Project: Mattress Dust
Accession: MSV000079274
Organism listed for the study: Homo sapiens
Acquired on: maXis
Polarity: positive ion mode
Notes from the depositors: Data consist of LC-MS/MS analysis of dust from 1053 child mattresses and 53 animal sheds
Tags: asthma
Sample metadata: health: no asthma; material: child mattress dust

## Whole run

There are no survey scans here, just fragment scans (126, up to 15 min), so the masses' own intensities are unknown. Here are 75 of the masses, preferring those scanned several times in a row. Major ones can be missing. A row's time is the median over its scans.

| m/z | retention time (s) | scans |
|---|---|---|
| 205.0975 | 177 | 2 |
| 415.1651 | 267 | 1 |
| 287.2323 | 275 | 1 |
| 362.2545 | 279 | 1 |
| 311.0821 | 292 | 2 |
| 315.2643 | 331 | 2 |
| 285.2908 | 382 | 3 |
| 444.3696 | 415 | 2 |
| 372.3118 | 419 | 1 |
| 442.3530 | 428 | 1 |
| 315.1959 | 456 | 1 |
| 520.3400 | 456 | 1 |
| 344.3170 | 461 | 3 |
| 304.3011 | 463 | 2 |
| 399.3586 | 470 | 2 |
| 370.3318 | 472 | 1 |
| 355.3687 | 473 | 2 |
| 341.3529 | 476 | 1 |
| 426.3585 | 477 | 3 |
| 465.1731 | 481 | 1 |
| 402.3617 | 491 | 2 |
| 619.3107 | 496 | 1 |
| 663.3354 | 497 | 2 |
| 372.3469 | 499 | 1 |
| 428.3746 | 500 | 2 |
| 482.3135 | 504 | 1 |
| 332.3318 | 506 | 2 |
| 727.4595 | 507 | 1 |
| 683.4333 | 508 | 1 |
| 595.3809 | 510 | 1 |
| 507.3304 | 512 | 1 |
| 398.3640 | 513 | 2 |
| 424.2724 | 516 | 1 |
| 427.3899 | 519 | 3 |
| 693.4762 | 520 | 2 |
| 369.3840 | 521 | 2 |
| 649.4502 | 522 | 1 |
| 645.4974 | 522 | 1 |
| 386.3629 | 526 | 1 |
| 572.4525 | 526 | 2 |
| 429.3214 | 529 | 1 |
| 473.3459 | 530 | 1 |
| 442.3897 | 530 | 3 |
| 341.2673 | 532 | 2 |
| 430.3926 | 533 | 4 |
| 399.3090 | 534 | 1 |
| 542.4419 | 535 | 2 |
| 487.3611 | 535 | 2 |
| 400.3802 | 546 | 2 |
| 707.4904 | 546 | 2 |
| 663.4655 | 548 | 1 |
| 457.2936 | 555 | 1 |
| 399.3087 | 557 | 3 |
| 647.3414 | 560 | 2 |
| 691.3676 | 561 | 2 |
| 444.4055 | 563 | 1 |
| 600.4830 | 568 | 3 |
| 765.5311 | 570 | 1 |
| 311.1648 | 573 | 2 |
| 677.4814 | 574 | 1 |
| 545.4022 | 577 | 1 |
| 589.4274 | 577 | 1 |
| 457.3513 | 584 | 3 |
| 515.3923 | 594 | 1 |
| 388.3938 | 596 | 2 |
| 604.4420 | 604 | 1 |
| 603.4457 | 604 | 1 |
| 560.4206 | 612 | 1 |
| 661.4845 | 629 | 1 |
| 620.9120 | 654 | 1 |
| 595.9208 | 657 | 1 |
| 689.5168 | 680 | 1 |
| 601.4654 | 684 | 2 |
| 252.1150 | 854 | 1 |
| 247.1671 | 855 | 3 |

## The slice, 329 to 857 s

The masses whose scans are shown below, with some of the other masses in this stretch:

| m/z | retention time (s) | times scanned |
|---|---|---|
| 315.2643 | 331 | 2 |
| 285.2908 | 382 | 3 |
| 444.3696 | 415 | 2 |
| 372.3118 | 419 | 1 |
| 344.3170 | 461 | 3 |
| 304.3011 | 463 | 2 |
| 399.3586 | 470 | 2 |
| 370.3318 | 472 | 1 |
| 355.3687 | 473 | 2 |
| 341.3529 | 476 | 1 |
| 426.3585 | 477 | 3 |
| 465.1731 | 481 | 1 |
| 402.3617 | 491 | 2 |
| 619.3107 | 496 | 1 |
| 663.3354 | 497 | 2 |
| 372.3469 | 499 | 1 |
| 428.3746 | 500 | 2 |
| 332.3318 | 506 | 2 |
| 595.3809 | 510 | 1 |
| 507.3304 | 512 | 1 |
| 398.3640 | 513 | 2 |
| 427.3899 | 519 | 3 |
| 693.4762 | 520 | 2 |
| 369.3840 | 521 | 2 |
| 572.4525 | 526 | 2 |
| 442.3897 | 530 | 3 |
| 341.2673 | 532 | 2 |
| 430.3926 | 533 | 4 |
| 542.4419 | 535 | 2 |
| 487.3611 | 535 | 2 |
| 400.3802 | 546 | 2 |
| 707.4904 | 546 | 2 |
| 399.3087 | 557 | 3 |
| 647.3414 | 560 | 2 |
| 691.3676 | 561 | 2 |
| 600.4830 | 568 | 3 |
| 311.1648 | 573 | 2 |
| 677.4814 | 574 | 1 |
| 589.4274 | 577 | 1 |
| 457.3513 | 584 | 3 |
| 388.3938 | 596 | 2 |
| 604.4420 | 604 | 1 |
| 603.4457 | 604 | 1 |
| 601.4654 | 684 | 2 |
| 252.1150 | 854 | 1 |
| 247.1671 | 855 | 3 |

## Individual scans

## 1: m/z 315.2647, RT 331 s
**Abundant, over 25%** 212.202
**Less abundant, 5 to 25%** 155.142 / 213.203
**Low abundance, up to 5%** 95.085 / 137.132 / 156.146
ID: Tentatively 2-[3-(decanoylamino)propyl-dimethylazaniumyl]acetate, CCCCCCCCCC(=O)NCCC[N+](C)(C)CC(=O)[O-] (C17H34N2O3, [M+H]+). Estimated probability 0.54.
Structure candidates for C17H34N2O3 [M+H]+, most likely first:
  2-[3-(decanoylamino)propyl-dimethylazaniumyl]acetate, CCCCCCCCCC(=O)NCCC[N+](C)(C)CC(=O)[O-] 54%
  not listed 46%
Annotated peaks:
  212.202: C13H26NO+
  155.142: C10H19O+

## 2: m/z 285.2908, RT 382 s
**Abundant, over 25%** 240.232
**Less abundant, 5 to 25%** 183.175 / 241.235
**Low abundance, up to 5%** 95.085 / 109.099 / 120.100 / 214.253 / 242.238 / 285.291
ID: [M+H]+ of C17H36N2O; probably N-[3-(Dimethylamino)propyl]dodecanamide, CCCCCCCCCCCC(=O)NCCCN(C)C or a near isomer. Estimated probability 0.89. Class: Fatty Acyls.
Annotated peaks:
  285.291: C17H37N2O+ precursor
  240.232: C15H30NO+
  183.175: C12H23O+

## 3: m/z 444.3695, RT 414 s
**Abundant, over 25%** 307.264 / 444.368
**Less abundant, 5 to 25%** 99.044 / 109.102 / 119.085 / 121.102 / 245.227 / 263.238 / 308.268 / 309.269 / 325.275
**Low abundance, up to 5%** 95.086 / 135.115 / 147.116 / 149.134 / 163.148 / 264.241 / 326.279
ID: Fragments with one fitting formula: 121.102 C9H13+, 109.102 C8H13+.

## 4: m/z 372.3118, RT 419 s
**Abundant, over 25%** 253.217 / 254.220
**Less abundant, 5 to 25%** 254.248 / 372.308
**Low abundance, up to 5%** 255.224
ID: Ion formula probably C21H42NO4+. Estimated probability 0.64.
Structure candidates for C21H42NO4 [M]+, most likely first:
  CCCCCCCCCCCC(CC(=O)OCC[N+](C)(C)C)OC(C)=O (in silico) 11%
  not listed 89%
Annotated peaks:
  372.308: C21H42NO4+ precursor
  254.248: C16H32NO+
  253.217: C16H29O2+

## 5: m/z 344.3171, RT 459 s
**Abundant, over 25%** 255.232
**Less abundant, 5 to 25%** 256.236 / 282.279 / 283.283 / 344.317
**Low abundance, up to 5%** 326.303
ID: Ion formula probably C20H42NO3+. Estimated probability 0.74.
Annotated peaks:
  344.317: C20H42NO3+ precursor
  282.279: C18H36NO+
  255.232: C16H31O2+

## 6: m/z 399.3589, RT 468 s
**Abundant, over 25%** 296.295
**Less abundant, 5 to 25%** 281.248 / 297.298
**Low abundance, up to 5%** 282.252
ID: [M+H]+ of C23H46N2O3; probably pendecamaine, CCCCCCCCCCCCCCCC(=O)NCCC[N+](C)(C)CC(=O)[O-] or a near isomer. Estimated probability 0.80. Class: Carboxylic acids and derivatives.
Annotated peaks:
  296.295: C19H38NO+
  281.248: C18H33O2+

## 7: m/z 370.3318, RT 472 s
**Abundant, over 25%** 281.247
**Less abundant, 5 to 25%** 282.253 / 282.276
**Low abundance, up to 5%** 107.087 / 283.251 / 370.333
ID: C22H44NO3+; most likely C22H44NO3 as [M]+. No structure assigned. Estimated probability 0.81.
Structure candidates for C22H44NO3 [M]+, most likely first:
  CCCCCCC=CCCCCCCCC(=O)OCC[N+](C)(C)CCO (in silico) 19%
  not listed 81%
Annotated peaks:
  370.333: C22H44NO3+ precursor
  282.276: C18H36NO+
  281.247: C18H33O2+

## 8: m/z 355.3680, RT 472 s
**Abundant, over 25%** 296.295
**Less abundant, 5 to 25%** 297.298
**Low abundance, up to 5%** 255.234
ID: Ion formula probably C22H47N2O+. Estimated probability 0.79.
Structure candidates for C22H47N2O [M]+, most likely first:
  3-(hexadecanoylamino)propyl-trimethylazanium, CCCCCCCCCCCCCCCC(=O)NCCC[N+](C)(C)C 22%
  2-[hexadecanoyl(methyl)amino]ethyl-trimethylazanium, CCCCCCCCCCCCCCCC(=O)N(C)CC[N+](C)(C)C 4%
  not listed 74%
Annotated peaks:
  296.295: C19H38NO+

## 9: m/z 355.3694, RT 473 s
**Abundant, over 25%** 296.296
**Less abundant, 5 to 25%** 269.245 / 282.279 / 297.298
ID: Tentatively 3-(hexadecanoylamino)propyl-trimethylazanium, CCCCCCCCCCCCCCCC(=O)NCCC[N+](C)(C)C or a related isomer (C22H47N2O, [M]+). Estimated probability 0.51. Class: Fatty Acyls.
Annotated peaks:
  296.296: C19H38NO+
  282.279: C18H36NO+

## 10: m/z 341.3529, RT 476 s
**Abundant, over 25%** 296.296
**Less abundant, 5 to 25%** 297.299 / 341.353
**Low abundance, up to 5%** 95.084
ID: [M+H]+ of C21H44N2O; probably N-[3-(dimethylamino)propyl]hexadecanamide, CCCCCCCCCCCCCCCC(=O)NCCCN(C)C or a near isomer. Estimated probability 0.71. Class: Fatty Acyls.
Annotated peaks:
  341.353: C21H45N2O+ precursor
  296.296: C19H38NO+

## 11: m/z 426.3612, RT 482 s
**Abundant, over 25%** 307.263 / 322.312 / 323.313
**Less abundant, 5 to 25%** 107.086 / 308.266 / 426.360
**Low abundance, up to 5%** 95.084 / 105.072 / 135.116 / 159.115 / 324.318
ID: Ranked ion formulas (unconfirmed): C25H48NO4+ 0.16.

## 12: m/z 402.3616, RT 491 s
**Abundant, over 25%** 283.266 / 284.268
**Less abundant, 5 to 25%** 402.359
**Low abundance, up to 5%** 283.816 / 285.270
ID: Ion formula probably C23H48NO4+. Estimated probability 0.63.
Structure candidates for C23H48NO4 [M]+, most likely first:
  2-hexadecanoyloxyethyl-bis(2-hydroxyethyl)-methylazanium, CCCCCCCCCCCCCCCC(=O)OCC[N+](C)(CCO)CCO 47%
  not listed 53%
Annotated peaks:
  402.359: C23H48NO4+ precursor
  283.266: C18H35O2+

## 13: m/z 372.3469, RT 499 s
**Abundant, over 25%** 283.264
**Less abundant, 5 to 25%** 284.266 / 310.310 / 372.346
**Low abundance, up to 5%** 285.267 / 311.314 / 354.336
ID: C22H46NO3+; most likely C22H45NO3 as [M+H]+. No structure assigned. Estimated probability 0.82.
Structure candidates for C22H46NO3 [M]+, most likely first:
  2-hexadecanoyloxyethyl-(2-hydroxyethyl)-dimethylazanium, CCCCCCCCCCCCCCCC(=O)OCC[N+](C)(C)CCO 11%
  not listed 89%
Annotated peaks:
  372.346: C22H46NO3+ precursor
  310.310: C20H40NO+
  283.264: C18H35O2+

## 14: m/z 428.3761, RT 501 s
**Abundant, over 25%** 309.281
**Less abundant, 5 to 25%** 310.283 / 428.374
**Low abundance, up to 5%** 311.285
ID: Ion formula probably C25H50NO4+. Estimated probability 0.52.
Structure candidates for C25H50NO4 [M]+, most likely first:
  CCCCCCCCC=CCCCCCCCC(=O)OCC[N+](C)(CCO)CCO 39%
  not listed 61%
Annotated peaks:
  428.374: C25H50NO4+ precursor
  309.281: C20H37O2+

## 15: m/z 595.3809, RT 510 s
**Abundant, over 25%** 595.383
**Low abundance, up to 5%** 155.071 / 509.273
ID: Ion formula C33H55O9+; adduct and structure open. A better scan would help confirm this. Estimated probability 0.91.
Annotated peaks:
  595.383: C33H55O9+ precursor
  509.273: C27H41O9+
  155.071: C8H11O3+

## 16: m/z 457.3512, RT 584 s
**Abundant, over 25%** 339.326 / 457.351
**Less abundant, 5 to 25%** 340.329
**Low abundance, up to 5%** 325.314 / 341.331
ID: Ion formula probably C24H50NaO6+. This ion alone may not settle the call. Estimated probability 0.73.
Annotated peaks:
  457.351: C24H50NaO6+ precursor
  339.326: C22H43O2+

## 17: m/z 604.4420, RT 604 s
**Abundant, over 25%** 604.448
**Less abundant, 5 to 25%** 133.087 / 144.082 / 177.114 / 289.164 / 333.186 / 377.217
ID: Ion formula probably C31H64NaO9+. What was isolated is the M+1 isotope of that ion. Estimated probability 0.55.

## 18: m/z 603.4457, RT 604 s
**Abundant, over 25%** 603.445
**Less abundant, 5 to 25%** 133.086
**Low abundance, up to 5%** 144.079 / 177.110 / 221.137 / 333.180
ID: Ion formula probably C31H64NaO9+. Estimated probability 0.64.
Structure candidates for C31H64O9 [M+Na]+, most likely first:
  CCCCCCCCCCCCCCCOCCOCCOCCOCCOCCOCCOCCOCCO 21%
  CCCCCCCCCCCCOCC(C)OCC(C)OCC(C)OCCOCCOCCOCCOCCO 13%
  CCCCCCCCCCCCCCOCC(C)OCCOCCOCCOCCOCCOCCOCCO 6%
  CCCCCCCCCCCCCOCC(C)OCC(C)OCCOCCOCCOCCOCCOCCO 4%
  CC(C)CCCC(C)CCCC(C)CCOCCOCCOCCOCCOCCOCCOCCOCCO 4%
  not listed 52%

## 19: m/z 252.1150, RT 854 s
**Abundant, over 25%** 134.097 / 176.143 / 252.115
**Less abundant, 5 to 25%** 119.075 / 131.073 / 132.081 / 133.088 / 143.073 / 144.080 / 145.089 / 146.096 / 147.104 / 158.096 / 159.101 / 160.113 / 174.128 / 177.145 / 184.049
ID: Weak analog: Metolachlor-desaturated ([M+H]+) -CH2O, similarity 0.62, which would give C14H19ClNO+. Ranked ion formulas (unconfirmed): C14H19ClNO+ 0.46.

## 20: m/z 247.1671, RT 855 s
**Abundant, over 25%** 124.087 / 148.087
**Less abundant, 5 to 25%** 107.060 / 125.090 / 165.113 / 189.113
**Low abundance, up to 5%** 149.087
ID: Ion formula probably C12H19N6+. Estimated probability 0.74.
Annotated peaks:
  189.113: C10H13N4+
  165.113: C8H13N4+
  148.087: C8H10N3+
  124.087: C6H10N3+
  107.060: C6H7N2+

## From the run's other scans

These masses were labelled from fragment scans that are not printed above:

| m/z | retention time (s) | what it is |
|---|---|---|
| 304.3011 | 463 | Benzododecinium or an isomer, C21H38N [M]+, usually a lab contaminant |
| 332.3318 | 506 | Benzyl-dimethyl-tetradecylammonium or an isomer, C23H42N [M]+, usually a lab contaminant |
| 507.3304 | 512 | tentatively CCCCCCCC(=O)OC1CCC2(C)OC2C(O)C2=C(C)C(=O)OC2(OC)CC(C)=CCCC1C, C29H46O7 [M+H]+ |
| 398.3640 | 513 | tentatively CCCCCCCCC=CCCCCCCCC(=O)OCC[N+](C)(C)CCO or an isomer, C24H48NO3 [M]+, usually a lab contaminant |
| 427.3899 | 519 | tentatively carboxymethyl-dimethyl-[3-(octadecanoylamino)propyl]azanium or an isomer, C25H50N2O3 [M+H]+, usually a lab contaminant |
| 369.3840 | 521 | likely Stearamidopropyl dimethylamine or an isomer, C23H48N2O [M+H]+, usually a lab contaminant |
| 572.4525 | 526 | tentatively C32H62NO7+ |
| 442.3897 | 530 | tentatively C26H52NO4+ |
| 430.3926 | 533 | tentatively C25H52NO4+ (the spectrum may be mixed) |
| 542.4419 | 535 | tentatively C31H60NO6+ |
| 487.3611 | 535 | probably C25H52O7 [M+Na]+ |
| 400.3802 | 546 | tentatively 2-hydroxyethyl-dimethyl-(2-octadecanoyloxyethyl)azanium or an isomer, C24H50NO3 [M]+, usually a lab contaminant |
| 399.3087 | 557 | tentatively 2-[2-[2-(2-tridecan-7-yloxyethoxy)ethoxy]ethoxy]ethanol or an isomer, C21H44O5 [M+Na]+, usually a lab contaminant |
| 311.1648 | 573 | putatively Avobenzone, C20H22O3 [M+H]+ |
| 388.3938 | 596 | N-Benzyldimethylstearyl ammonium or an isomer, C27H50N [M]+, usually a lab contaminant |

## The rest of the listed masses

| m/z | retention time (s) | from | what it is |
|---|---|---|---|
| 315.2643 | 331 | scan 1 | tentatively 2-[3-(decanoylamino)propyl-dimethylazaniumyl]acetate, C17H34N2O3 [M+H]+, usually a lab contaminant |
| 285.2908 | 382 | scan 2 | likely N-[3-(Dimethylamino)propyl]dodecanamide or an isomer, C17H36N2O [M+H]+, usually a lab contaminant |
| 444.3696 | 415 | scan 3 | unknown |
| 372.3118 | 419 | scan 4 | tentatively C21H42NO4+ |
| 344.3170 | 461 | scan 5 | tentatively C20H42NO3+ |
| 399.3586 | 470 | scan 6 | likely pendecamaine or an isomer, C23H46N2O3 [M+H]+, usually a lab contaminant |
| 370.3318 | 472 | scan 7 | probably C22H44NO3 [M]+ |
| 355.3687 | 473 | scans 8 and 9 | tentatively 3-(hexadecanoylamino)propyl-trimethylazanium or an isomer, C22H47N2O [M]+, usually a lab contaminant |
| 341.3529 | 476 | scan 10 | likely N-[3-(dimethylamino)propyl]hexadecanamide or an isomer, C21H44N2O [M+H]+, usually a lab contaminant |
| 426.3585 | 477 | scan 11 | unknown |
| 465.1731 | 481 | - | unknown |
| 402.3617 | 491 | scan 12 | tentatively C23H48NO4+ |
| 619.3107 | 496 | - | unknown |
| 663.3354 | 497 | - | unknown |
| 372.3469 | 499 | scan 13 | probably C22H45NO3 [M+H]+ |
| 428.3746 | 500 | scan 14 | tentatively C25H50NO4+ |
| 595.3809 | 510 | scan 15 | probably C33H55O9+ |
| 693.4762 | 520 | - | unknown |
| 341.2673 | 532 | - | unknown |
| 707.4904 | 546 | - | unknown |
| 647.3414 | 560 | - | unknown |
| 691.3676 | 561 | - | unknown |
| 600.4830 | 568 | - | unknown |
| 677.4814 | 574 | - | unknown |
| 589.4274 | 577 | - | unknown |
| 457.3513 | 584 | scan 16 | tentatively C24H50NaO6+ |
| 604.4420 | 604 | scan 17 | perhaps an isotope peak of C31H64NaO9+ |
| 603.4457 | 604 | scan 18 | tentatively C31H64NaO9+ |
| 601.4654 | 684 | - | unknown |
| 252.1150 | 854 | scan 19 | unknown |
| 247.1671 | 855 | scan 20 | tentatively C12H19N6+ |